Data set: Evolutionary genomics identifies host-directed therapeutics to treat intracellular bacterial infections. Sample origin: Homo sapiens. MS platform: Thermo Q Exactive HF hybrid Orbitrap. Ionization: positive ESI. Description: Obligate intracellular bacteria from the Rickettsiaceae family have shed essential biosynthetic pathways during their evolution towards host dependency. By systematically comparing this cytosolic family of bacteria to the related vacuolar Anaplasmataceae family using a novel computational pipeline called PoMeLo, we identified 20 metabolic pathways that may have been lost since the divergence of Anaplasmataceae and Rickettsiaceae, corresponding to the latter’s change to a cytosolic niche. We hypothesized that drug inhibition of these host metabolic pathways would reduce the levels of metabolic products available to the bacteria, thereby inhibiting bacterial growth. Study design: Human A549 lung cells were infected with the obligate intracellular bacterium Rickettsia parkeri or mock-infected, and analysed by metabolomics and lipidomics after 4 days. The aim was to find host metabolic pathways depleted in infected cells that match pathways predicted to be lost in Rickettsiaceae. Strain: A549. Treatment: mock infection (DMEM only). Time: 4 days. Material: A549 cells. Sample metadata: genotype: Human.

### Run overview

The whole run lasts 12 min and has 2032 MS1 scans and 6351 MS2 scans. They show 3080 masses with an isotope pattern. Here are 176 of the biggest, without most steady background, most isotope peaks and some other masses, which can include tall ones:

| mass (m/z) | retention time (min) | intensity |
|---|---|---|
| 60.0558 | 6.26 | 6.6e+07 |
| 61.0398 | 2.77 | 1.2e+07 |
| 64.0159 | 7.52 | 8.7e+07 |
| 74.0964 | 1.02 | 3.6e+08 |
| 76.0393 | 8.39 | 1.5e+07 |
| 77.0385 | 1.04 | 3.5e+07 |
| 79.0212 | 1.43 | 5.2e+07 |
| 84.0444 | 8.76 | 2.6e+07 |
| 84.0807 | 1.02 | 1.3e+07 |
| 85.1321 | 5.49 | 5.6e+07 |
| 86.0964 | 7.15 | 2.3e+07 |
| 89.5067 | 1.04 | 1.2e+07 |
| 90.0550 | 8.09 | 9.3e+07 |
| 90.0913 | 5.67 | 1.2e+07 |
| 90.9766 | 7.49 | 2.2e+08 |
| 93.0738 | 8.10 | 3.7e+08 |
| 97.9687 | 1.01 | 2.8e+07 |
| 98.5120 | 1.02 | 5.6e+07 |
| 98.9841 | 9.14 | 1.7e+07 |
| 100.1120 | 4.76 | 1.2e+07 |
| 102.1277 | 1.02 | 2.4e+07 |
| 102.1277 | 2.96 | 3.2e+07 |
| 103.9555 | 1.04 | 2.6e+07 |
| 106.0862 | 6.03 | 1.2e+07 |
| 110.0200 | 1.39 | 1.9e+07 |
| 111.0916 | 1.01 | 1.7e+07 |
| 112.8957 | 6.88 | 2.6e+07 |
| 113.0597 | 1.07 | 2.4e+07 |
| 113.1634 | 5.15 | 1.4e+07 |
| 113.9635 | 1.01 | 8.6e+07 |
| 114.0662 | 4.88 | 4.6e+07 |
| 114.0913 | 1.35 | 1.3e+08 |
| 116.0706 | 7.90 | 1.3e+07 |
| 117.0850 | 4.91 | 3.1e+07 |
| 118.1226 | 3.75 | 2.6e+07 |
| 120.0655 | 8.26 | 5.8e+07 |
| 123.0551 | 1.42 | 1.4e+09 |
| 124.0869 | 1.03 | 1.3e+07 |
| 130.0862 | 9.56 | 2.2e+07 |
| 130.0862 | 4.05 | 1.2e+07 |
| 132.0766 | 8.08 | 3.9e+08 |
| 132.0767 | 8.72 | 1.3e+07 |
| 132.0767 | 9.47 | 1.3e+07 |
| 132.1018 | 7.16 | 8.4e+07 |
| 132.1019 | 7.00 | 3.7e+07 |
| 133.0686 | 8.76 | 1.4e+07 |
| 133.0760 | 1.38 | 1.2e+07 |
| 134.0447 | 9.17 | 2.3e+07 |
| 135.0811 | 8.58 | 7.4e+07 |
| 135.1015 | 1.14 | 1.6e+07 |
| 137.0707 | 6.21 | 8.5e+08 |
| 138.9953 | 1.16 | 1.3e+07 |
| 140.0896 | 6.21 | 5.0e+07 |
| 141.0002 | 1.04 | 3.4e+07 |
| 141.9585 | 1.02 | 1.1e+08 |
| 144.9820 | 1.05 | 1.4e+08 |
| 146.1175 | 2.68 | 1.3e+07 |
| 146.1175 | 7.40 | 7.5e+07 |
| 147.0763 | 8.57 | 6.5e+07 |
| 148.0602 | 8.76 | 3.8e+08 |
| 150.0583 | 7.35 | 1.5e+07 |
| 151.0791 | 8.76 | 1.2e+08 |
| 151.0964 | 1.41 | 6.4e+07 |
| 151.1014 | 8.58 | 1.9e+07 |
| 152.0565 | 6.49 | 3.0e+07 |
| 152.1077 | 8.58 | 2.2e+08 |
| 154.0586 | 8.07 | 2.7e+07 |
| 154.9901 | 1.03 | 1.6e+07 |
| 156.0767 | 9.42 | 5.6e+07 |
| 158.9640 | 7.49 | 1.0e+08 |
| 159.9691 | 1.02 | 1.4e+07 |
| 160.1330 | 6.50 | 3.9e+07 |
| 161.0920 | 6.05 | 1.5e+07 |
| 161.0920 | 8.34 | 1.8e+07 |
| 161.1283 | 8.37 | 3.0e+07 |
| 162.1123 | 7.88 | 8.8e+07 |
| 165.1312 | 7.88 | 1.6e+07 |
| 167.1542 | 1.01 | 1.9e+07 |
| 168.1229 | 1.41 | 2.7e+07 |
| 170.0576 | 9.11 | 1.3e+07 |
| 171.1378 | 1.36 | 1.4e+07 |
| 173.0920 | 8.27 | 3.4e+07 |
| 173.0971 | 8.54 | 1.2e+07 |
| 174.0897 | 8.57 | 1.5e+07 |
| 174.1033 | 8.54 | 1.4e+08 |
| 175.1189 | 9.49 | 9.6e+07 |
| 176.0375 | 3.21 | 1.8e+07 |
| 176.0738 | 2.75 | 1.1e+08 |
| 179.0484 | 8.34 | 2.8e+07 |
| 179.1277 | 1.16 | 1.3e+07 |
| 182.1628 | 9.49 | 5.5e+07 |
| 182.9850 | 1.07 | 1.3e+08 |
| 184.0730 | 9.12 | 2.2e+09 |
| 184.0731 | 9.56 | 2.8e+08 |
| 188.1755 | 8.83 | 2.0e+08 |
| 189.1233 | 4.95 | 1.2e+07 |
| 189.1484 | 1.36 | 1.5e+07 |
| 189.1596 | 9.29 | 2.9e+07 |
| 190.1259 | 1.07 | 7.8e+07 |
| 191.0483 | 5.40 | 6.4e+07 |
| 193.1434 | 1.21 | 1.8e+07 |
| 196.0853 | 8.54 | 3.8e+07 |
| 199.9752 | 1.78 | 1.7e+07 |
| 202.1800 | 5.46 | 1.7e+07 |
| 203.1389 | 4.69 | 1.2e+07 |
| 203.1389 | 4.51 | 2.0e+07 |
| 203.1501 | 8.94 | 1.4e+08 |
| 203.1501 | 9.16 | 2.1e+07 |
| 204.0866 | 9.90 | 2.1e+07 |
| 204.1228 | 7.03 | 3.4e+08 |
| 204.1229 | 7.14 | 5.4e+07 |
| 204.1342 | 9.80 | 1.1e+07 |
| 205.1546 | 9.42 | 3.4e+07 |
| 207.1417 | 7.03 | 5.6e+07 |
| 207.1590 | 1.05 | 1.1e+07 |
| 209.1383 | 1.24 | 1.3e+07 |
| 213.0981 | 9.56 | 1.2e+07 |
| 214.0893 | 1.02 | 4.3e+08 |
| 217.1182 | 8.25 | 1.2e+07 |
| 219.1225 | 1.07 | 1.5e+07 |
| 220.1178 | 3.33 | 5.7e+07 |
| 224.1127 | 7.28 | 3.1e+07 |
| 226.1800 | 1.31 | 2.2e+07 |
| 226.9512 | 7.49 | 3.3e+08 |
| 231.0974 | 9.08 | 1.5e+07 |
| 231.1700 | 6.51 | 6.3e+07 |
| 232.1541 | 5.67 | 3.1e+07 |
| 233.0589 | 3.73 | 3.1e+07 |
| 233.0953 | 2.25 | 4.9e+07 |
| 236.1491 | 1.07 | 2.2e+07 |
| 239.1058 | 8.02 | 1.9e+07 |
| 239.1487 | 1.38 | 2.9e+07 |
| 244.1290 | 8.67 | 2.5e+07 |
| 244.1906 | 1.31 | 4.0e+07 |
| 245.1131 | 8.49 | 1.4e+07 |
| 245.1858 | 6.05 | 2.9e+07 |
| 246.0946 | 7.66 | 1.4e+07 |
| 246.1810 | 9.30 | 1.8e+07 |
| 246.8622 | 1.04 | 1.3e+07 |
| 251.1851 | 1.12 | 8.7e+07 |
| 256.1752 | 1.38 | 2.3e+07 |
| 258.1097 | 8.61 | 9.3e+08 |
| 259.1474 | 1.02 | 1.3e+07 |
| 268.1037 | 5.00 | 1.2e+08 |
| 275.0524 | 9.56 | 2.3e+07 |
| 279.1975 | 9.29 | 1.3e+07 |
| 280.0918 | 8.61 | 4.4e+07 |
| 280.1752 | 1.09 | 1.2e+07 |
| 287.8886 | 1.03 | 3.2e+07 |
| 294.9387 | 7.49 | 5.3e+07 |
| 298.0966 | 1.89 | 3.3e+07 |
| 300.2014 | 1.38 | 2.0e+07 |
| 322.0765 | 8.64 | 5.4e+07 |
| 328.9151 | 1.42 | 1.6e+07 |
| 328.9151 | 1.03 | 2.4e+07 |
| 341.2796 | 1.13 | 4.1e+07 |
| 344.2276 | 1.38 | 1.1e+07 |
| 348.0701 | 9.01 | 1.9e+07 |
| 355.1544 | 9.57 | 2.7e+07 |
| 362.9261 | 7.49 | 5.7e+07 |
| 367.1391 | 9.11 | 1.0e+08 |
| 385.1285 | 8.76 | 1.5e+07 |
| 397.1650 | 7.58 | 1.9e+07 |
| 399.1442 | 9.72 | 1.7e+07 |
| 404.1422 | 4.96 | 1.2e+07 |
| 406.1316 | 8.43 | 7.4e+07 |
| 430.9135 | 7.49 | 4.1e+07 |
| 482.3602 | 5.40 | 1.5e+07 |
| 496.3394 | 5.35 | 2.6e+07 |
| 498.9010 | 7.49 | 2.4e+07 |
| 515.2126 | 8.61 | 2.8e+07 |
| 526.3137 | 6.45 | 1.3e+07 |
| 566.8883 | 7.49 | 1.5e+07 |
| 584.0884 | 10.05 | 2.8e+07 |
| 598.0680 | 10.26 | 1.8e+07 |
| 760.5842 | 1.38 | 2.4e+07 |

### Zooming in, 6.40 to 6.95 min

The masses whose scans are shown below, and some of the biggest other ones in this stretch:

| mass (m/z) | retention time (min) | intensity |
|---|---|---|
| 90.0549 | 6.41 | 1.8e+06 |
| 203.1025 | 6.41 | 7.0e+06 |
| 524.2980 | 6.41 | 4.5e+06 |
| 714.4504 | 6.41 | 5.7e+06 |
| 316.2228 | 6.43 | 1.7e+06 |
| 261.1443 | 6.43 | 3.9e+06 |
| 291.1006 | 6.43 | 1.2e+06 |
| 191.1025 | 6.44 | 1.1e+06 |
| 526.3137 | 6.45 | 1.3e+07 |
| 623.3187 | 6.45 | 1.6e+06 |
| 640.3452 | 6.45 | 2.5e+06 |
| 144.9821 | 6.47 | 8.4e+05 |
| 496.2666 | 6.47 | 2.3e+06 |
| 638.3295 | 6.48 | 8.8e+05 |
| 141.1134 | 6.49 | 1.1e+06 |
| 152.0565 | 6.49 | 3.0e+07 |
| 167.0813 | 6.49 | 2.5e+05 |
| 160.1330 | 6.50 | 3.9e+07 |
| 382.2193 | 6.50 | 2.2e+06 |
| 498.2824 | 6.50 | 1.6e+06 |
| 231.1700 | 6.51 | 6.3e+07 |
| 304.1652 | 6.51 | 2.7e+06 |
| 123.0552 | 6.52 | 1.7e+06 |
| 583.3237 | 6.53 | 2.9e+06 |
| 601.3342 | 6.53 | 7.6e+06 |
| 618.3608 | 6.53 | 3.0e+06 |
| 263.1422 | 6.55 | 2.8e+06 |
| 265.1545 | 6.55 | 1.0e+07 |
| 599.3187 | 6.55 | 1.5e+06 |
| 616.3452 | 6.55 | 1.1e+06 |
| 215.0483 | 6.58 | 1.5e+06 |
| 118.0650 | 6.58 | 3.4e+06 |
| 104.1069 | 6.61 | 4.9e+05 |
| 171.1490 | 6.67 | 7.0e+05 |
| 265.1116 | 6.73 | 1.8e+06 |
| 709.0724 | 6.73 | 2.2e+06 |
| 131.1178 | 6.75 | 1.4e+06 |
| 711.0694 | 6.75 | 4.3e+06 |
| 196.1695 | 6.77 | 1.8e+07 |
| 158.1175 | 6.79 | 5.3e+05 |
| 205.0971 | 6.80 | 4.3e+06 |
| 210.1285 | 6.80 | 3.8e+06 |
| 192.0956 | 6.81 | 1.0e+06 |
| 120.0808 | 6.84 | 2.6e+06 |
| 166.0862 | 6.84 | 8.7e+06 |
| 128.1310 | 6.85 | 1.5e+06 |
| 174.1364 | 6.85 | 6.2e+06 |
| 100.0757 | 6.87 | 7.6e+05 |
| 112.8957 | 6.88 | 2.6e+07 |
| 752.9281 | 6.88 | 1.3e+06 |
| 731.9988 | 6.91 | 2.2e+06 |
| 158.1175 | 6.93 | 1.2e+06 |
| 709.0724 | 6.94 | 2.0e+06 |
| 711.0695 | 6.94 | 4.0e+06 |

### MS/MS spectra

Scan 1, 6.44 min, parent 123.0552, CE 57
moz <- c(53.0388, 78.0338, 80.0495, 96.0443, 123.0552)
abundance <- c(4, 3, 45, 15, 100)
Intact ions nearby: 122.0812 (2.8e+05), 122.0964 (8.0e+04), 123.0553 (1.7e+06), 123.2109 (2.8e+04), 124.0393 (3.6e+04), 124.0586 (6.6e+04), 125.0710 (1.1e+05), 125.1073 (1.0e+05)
[M+H]+ of C6H6N2O, probably Nicotinamide, NC(=O)c1cccnc1. Confidence 0.88. Class: Pyridines and derivatives.
Chance of each structure for C6H6N2O [M+H]+:
Nicotinamide, NC(=O)c1cccnc1: 88%
something else: 12%
Fragment ions:
53.0388: C4H5+
78.0338: C5H4N+
80.0495: C5H6N+
96.0443: C5H6NO+
123.0552: C6H7N2O+ (precursor)

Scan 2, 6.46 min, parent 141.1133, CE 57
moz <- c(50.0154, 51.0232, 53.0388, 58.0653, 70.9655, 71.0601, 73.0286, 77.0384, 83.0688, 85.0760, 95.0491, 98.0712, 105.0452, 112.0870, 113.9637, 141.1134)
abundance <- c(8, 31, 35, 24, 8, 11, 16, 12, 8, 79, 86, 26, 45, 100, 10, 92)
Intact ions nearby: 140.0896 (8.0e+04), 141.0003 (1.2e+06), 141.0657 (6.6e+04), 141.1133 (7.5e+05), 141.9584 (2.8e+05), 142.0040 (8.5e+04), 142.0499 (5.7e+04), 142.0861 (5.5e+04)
Tentatively Methenamine, C1N2CN3CN1CN(C2)C3 (C6H12N4, [M+H]+). Confidence 0.61. Class: Diazinanes. The spectrum may be mixed.
Chance of each structure for C6H12N4 [M+H]+:
Methenamine, C1N2CN3CN1CN(C2)C3: 61%
1,3,5,7-tetrazatricyclo[5.1.1.13,5]decane, C1N2CN1CN1CN(C1)C2: 16%
1,2,3,4,5,6,7,8-octahydropyrazino[2,3-b]pyrazine, C1CNC2=C(N1)NCCN2: 4%
something else: 19%
Fragment ions:
51.0232: C4H3+
53.0388: C4H5+
58.0653: C3H8N+
71.0601: C3H7N2+
85.0760: C4H9N2+
98.0712: C4H8N3+
112.0870: C5H10N3+
141.1134: C6H13N4+ (precursor)

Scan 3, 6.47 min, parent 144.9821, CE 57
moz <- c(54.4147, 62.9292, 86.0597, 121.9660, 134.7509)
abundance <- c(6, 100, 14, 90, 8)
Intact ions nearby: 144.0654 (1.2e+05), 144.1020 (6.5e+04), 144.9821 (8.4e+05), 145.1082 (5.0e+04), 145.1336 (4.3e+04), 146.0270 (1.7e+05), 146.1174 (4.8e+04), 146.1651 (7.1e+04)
Likely inorganic or metal-containing ion. This scan alone may not settle the call. Confidence 0.78.

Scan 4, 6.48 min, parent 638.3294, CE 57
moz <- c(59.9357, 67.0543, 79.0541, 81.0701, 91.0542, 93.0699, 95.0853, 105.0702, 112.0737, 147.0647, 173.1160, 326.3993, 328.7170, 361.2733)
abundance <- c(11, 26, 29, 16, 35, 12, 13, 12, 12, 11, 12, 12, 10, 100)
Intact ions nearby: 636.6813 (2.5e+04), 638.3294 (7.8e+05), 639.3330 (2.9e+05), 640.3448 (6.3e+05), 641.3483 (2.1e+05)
Probably LPI 20:4, C29H49O12P, as [M+NH4]+. Confidence 0.81.
Fragment ions:
67.0543: C5H7+
79.0541: C6H7+
81.0701: C6H9+
91.0542: C7H7+
93.0699: C7H9+
95.0853: C7H11+
105.0702: C8H9+
147.0647: C6H11O4+
361.2733: C23H37O3+

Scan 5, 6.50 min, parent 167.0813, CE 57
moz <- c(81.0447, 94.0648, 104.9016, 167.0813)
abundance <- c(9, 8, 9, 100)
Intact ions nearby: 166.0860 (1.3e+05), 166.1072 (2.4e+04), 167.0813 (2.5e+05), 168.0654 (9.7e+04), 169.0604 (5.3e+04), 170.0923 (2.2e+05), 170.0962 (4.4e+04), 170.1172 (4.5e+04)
Ion C8H11N2O2+, likely [M+H]+ of C8H10N2O2; structure open. Confidence 0.84.
Chance of each structure for C8H10N2O2 [M+H]+:
5,6,7,8-tetrahydroimidazo[1,5-a]pyridine-6-carboxylic acid, O=C(O)C1CCc2cncn2C1: 9%
NC(Cc1ccccn1)C(=O)O: 4%
5,6,7,8-tetrahydroimidazo[1,5-a]pyridine-5-carboxylic acid, O=C(O)C1CCCc2cncn21: 4%
something else: 83%
Fragment ions:
81.0447: C4H5N2+
94.0648: C6H8N+
167.0813: C8H11N2O2+ (precursor)

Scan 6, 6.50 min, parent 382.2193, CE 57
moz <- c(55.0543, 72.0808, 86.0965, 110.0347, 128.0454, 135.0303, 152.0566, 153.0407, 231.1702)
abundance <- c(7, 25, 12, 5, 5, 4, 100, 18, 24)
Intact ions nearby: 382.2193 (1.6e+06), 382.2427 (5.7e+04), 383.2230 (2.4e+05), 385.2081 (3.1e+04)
Small ions: 110.0347 C4H4N3O+, 86.0965 C5H12N+, 72.0808 C4H10N+, 55.0543 C4H7+. Formula: undetermined. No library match.

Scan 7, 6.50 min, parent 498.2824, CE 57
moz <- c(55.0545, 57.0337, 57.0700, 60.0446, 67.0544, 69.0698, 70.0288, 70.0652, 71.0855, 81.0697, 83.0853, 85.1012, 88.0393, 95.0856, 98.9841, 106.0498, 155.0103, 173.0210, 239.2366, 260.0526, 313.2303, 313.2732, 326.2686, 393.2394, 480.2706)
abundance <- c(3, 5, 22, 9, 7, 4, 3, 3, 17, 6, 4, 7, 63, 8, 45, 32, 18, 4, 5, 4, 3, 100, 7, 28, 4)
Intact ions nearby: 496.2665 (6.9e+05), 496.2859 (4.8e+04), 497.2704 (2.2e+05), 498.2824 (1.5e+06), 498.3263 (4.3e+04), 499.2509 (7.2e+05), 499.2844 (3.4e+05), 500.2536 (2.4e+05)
Tentatively the lipid LPS 16:0 (C22H44NO9P, [M+H]+). Confidence 0.61.
Fragment ions:
57.0337: C3H5O+
57.0700: C4H9+
60.0446: C2H6NO+
67.0544: C5H7+
71.0855: C5H11+
81.0697: C6H9+
85.1012: C6H13+
88.0393: C3H6NO2+
95.0856: C7H11+
98.9841: H4O4P+
106.0498: C3H8NO3+
155.0103: C3H8O5P+
173.0210: C3H10O6P+
239.2366: C16H31O+
313.2732: C19H37O3+
326.2686: C19H36NO3+
393.2394: C19H38O6P+

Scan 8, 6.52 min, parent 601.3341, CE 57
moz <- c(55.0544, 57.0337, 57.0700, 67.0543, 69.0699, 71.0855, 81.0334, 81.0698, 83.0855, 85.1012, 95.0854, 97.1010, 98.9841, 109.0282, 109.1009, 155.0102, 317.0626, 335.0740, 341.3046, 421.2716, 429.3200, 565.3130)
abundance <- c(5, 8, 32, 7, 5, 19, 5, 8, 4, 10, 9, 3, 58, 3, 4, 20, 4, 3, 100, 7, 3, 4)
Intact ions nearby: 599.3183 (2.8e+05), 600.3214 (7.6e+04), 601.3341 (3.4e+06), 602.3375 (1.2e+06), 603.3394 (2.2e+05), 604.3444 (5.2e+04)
Probably LPI 18:0, C27H53O12P, as [M+H]+. Confidence 0.76.
Fragment ions:
55.0544: C4H7+
57.0337: C3H5O+
57.0700: C4H9+
67.0543: C5H7+
69.0699: C5H9+
71.0855: C5H11+
81.0334: C5H5O+
81.0698: C6H9+
85.1012: C6H13+
95.0854: C7H11+
98.9841: H4O4P+
155.0102: C3H8O5P+
317.0626: C9H18O10P+
341.3046: C21H41O3+
421.2716: C21H42O6P+

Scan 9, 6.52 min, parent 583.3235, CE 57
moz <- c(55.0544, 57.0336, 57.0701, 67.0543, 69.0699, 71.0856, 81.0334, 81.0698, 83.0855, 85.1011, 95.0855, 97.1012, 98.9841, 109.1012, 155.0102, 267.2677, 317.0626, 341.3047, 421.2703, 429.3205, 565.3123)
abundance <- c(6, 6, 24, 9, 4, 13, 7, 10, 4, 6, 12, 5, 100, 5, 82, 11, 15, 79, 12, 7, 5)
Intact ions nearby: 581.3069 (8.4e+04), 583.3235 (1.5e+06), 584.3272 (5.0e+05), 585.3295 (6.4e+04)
Appears at about the same time as scan 8, and the two masses fit one molecule, C27H53O12P, as [M+H]+ there and [M+H-H2O]+ here. Probably LPI 18:0, C27H53O12P, as [M+H-H2O]+. Confidence 0.85.
Fragment ions:
55.0544: C4H7+
57.0336: C3H5O+
57.0701: C4H9+
67.0543: C5H7+
71.0856: C5H11+
81.0334: C5H5O+
81.0698: C6H9+
83.0855: C6H11+
85.1011: C6H13+
95.0855: C7H11+
97.1012: C7H13+
98.9841: H4O4P+
109.1012: C8H13+
155.0102: C3H8O5P+
267.2677: C18H35O+
317.0626: C9H18O10P+
341.3047: C21H41O3+
421.2703: C21H42O6P+
429.3205: C24H45O6+
565.3123: C27H50O10P+

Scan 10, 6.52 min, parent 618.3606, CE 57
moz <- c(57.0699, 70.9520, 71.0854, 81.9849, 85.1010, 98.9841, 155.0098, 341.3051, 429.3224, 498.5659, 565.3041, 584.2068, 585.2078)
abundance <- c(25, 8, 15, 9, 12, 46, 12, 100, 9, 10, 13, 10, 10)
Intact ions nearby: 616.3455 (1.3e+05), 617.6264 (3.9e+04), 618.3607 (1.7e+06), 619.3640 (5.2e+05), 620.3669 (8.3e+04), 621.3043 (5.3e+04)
Elutes with scan 8, and the two masses fit one molecule, C27H53O12P, as [M+H]+ there and [M+NH4]+ here. Probably LPI 18:0, C27H53O12P, as [M+NH4]+. Confidence 0.74.
Fragment ions:
57.0699: C4H9+
71.0854: C5H11+
85.1010: C6H13+
98.9841: H4O4P+
155.0098: C3H8O5P+
341.3051: C21H41O3+

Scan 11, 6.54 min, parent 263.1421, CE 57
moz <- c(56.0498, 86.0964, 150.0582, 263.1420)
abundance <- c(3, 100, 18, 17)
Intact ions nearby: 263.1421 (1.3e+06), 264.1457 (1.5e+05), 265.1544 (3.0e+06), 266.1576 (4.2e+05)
Ion C11H23N2O3S+, likely [M+H]+ of C11H22N2O3S; structure open. Confidence 0.91. Class: Carboxylic acids and derivatives.
Chance of each structure for C11H22N2O3S [M+H]+:
Leu-met, CSCCC(NC(=O)C(N)CC(C)C)C(=O)O: 17%
H-Ile-Met-OH, CCC(C)C(N)C(=O)NC(CCSC)C(=O)O: 7%
something else: 76%
Fragment ions:
86.0964: C5H12N+
150.0582: C5H12NO2S+
263.1420: C11H23N2O3S+ (precursor)

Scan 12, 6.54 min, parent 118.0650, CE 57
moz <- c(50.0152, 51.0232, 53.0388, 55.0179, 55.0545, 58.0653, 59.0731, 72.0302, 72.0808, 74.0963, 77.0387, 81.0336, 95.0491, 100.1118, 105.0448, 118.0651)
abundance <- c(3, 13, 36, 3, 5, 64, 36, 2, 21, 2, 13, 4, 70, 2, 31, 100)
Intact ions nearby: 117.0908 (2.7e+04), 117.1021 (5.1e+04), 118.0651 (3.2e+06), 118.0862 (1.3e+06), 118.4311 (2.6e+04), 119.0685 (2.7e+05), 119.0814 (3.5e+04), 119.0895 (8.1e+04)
Composition C8H8N+; not identified further.

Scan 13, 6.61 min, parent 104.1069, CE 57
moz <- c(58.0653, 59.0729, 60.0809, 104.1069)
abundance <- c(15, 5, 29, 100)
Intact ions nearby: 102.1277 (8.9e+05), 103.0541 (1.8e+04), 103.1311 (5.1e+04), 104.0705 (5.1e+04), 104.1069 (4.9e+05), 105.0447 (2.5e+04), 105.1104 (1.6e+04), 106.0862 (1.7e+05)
[M]+ of C5H14NO, probably Choline, C[N+](C)(C)CCO. Confidence 0.84.
Chance of each structure for C5H14NO [M]+:
Choline, C[N+](C)(C)CCO: 84%
something else: 16%
Fragment ions:
58.0653: C3H8N+ dimethyliminium
60.0809: C3H10N+ protonated trimethylamine
104.1069: C5H14NO+ (precursor)

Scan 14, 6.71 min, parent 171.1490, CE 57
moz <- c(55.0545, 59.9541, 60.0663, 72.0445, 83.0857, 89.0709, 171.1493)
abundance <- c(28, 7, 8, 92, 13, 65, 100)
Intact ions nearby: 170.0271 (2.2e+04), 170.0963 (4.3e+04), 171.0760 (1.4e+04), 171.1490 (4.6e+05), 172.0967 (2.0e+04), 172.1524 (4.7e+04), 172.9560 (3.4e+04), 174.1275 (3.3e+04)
Ion C9H19N2O+, likely [M+H]+ of C9H18N2O; structure open. Confidence 0.89.
Chance of each structure for C9H18N2O [M+H]+:
3-Cyclohexyl-1,1-dimethylurea, CN(C)C(=O)NC1CCCCC1: 28%
something else: 72%
Fragment ions:
55.0545: C4H7+
72.0445: C3H6NO+
83.0857: C6H11+
89.0709: C3H9N2O+
171.1493: C9H19N2O+ (precursor)

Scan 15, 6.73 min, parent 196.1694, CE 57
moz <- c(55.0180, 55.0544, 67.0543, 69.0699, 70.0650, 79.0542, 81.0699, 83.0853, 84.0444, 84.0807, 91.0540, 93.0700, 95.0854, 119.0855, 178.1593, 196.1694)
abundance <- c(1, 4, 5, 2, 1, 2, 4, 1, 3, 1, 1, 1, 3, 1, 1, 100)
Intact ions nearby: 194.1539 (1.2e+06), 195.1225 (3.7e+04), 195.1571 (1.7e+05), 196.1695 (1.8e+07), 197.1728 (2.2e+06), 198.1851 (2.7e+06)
Composition C12H22NO+; not identified further. Confidence 1.00.
Fragment ions:
55.0180: C3H3O+
55.0544: C4H7+
67.0543: C5H7+
69.0699: C5H9+
70.0650: C4H8N+
79.0542: C6H7+
81.0699: C6H9+
83.0853: C6H11+
84.0444: C4H6NO+
84.0807: C5H10N+
91.0540: C7H7+
93.0700: C7H9+
95.0854: C7H11+
119.0855: C9H11+
178.1593: C12H20N+
196.1694: C12H22NO+ (precursor)

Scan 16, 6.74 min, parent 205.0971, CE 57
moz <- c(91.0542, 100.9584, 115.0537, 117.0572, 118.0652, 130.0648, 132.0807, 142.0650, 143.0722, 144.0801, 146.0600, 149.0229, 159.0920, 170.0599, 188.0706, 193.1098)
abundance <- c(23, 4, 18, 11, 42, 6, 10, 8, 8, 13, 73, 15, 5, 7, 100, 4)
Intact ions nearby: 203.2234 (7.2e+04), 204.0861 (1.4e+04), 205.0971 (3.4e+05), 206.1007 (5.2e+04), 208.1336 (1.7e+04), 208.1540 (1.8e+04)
Neutral formula C11H12N2O2 ([M+H]+); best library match Tryptophan, SMILES NC(Cc1c[nH]c2ccccc12)C(=O)O.
Fragment ions:
91.0542: C7H7+
115.0537: C9H7+
117.0572: C8H7N+•
118.0652: C8H8N+ from *c1c[nH]c2ccccc12
130.0648: C9H8N+ indolylmethyl (quinolinium)
132.0807: C9H10N+ from *Cc1c[nH]c2ccccc12
142.0650: C10H8N+
144.0801: C10H10N+
146.0600: C9H8NO+
159.0920: C10H11N2+ tryptophan immonium
170.0599: C11H8NO+
188.0706: C11H10NO2+

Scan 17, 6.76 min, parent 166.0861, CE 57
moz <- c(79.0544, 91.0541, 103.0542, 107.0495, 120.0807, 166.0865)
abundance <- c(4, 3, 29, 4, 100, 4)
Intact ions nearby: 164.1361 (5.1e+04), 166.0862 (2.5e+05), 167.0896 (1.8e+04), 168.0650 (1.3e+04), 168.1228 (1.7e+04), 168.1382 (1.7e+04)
Level 2: Phenylalanine | C9H11NO2 | [M+H]+ | NC(Cc1ccccc1)C(=O)O. Compound class: Organic acids and derivatives > Carboxylic acids and derivatives.
Fragment ions:
79.0544: C6H7+ from *c1ccccc1
91.0541: C7H7+ benzyl/tropylium
103.0542: C8H7+
107.0495: C7H7O+
120.0807: C8H10N+ phenylalanine immonium
166.0865: C9H12NO2+ (precursor)

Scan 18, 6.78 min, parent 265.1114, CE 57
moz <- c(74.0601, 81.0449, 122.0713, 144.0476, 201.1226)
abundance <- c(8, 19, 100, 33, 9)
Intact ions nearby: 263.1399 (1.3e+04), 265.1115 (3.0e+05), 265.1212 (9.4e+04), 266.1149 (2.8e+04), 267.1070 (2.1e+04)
Composition C12H17N4OS+; not identified further. Confidence 1.00. Class: Diazines.
Fragment ions:
74.0601: C3H8NO+
81.0449: C4H5N2+
122.0713: C6H8N3+
144.0476: C6H10NOS+

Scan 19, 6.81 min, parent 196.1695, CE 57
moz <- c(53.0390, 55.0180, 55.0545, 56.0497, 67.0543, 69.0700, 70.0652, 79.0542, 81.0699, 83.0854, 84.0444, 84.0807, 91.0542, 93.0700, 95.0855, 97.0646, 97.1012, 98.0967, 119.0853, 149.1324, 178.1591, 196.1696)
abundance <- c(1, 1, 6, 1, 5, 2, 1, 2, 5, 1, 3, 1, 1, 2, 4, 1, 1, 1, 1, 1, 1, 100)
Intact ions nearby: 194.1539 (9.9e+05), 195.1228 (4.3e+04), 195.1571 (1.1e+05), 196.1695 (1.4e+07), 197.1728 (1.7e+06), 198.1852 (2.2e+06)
Ion C12H22NO+, likely [M+H]+ of C12H21NO; structure open. Confidence 0.75.
Chance of each structure for C12H21NO [M+H]+:
5-[(E)-oct-1-enyl]pyrrolidin-2-one, CCCCCCC=CC1CCC(=O)N1: 16%
something else: 84%
Fragment ions:
53.0390: C4H5+
55.0180: C3H3O+
55.0545: C4H7+
56.0497: C3H6N+
67.0543: C5H7+
69.0700: C5H9+
70.0652: C4H8N+
79.0542: C6H7+
81.0699: C6H9+
83.0854: C6H11+
84.0444: C4H6NO+
84.0807: C5H10N+
91.0542: C7H7+
93.0700: C7H9+
95.0855: C7H11+
97.0646: C6H9O+
97.1012: C7H13+
98.0967: C6H12N+
119.0853: C9H11+
149.1324: C11H17+
178.1591: C12H20N+
196.1696: C12H22NO+ (precursor)

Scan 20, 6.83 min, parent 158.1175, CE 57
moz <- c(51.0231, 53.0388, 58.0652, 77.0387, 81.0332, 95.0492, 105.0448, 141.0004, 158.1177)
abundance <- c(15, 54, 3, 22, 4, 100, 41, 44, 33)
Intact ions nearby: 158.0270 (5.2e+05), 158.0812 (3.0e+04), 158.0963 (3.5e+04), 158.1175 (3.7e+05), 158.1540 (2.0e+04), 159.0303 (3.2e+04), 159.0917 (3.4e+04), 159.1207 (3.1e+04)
Composition C8H16NO2+; not identified further. Confidence 0.98.
Fragment ions:
51.0231: C4H3+
53.0388: C4H5+
77.0387: C6H5+
95.0492: C6H7O+
158.1177: C8H16NO2+ (precursor)

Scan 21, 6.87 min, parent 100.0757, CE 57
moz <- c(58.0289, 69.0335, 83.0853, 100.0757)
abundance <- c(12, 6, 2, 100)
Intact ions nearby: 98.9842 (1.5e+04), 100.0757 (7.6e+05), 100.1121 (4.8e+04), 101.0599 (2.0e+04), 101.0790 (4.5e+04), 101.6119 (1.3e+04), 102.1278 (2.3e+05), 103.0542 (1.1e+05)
Composition C5H10NO+; not identified further. Confidence 0.99.
Fragment ions:
58.0289: C2H4NO+
69.0335: C4H5O+
100.0757: C5H10NO+ (precursor)

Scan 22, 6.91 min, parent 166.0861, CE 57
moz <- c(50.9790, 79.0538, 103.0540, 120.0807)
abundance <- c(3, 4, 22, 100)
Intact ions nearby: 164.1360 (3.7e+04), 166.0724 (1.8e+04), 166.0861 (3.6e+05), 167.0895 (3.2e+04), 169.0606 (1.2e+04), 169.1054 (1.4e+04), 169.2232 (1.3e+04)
Best structure, with high confidence: Phenylalanine, NC(Cc1ccccc1)C(=O)O (C9H11NO2, [M+H]+). Confidence 0.95. Class: Carboxylic acids and derivatives.
Chance of each structure for C9H11NO2 [M+H]+:
Phenylalanine, NC(Cc1ccccc1)C(=O)O: 95%
something else: 5%
Fragment ions:
103.0540: C8H7+
120.0807: C8H10N+ phenylalanine immonium

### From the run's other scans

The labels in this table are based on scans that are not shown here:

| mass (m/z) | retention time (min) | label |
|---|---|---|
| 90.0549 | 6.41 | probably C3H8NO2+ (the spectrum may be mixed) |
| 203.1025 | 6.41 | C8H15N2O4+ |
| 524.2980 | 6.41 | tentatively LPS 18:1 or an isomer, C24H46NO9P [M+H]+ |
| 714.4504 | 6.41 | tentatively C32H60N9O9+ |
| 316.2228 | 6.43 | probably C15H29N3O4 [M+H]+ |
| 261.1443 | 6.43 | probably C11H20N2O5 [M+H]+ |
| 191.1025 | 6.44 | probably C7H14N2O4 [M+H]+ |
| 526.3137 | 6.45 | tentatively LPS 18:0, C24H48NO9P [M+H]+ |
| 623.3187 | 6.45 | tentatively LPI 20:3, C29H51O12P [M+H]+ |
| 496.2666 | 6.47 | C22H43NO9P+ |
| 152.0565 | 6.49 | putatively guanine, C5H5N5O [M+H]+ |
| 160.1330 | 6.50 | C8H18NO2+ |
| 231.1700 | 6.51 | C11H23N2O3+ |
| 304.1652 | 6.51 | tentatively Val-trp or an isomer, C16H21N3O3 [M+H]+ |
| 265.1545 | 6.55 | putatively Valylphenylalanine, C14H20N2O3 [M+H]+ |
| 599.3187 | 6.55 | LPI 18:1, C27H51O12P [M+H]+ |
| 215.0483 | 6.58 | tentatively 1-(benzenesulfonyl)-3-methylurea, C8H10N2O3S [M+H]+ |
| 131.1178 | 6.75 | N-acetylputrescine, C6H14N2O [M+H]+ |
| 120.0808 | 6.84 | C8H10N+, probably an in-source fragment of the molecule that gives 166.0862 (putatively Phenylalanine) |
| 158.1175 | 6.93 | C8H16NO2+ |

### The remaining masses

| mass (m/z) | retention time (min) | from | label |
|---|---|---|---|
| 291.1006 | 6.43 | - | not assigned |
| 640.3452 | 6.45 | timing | probably [M+NH4]+ of the molecule that gives 623.3187 (tentatively LPI 20:3) |
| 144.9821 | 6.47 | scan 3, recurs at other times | probably an inorganic or metal-containing ion (perhaps background, or a peak's tail) |
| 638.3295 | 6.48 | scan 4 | likely LPI 20:4, C29H49O12P [M+NH4]+ |
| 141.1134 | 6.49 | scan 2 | tentatively Methenamine, C6H12N4 [M+H]+ (the spectrum may be mixed), usually a lab contaminant |
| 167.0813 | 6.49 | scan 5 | probably C8H10N2O2 [M+H]+ |
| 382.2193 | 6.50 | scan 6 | not assigned |
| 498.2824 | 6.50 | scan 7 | tentatively LPS 16:0, C22H44NO9P [M+H]+ |
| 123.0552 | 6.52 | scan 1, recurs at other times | likely Nicotinamide, C6H6N2O [M+H]+ (perhaps background, or a peak's tail) |
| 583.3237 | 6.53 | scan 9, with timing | probably [M+H-H2O]+ of the molecule that gives 601.3342 (likely LPI 18:0) |
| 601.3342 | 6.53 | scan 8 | likely LPI 18:0, C27H53O12P [M+H]+ |
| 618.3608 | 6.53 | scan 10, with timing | probably [M+NH4]+ of the molecule that gives 601.3342 (likely LPI 18:0) |
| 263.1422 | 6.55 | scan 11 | probably C11H22N2O3S [M+H]+ |
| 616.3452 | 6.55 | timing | probably [M+NH4]+ of the molecule that gives 599.3187 (LPI 18:1) |
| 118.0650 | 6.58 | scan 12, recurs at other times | probably C8H8N+ (perhaps background, or a peak's tail) |
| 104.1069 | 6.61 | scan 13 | likely Choline, C5H14NO [M]+ |
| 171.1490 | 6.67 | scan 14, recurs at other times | probably C9H18N2O [M+H]+ (perhaps background, or a peak's tail) |
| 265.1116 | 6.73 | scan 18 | C12H17N4OS+ |
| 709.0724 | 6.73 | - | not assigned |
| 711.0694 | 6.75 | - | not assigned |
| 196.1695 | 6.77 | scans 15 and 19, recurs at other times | probably C12H21NO [M+H]+ (perhaps background, or a peak's tail) |
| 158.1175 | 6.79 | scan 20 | C8H16NO2+ |
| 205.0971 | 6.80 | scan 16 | putatively Tryptophan, C11H12N2O2 [M+H]+ |
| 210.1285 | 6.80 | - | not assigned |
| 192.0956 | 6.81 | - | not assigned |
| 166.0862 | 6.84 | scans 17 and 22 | putatively Phenylalanine, C9H11NO2 [M+H]+ |
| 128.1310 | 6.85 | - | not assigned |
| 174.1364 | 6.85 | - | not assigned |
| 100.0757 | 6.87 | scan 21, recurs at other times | C5H10NO+ (perhaps background, or a peak's tail) |
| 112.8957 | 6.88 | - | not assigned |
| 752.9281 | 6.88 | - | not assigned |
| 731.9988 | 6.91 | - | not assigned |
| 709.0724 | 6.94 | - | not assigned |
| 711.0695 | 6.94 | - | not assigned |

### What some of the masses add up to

- At 6.45 min, 2 masses probably come from one molecule, tentatively LPI 20:3 (C29H51O12P): 623.3187 [M+H]+ and 640.3452 [M+NH4]+.
- At 6.53 min, 3 masses probably come from one molecule, likely LPI 18:0 (C27H53O12P): 601.3342 [M+H]+, 618.3608 [M+NH4]+ and 583.3237 [M+H-H2O]+.
- At 6.55 min, 2 masses probably come from one molecule, LPI 18:1 (C27H51O12P): 599.3187 [M+H]+ and 616.3452 [M+NH4]+.
- At 6.84 min, 2 masses probably come from one molecule, putatively Phenylalanine (C9H11NO2): 166.0862 [M+H]+ and 120.0808 fragment.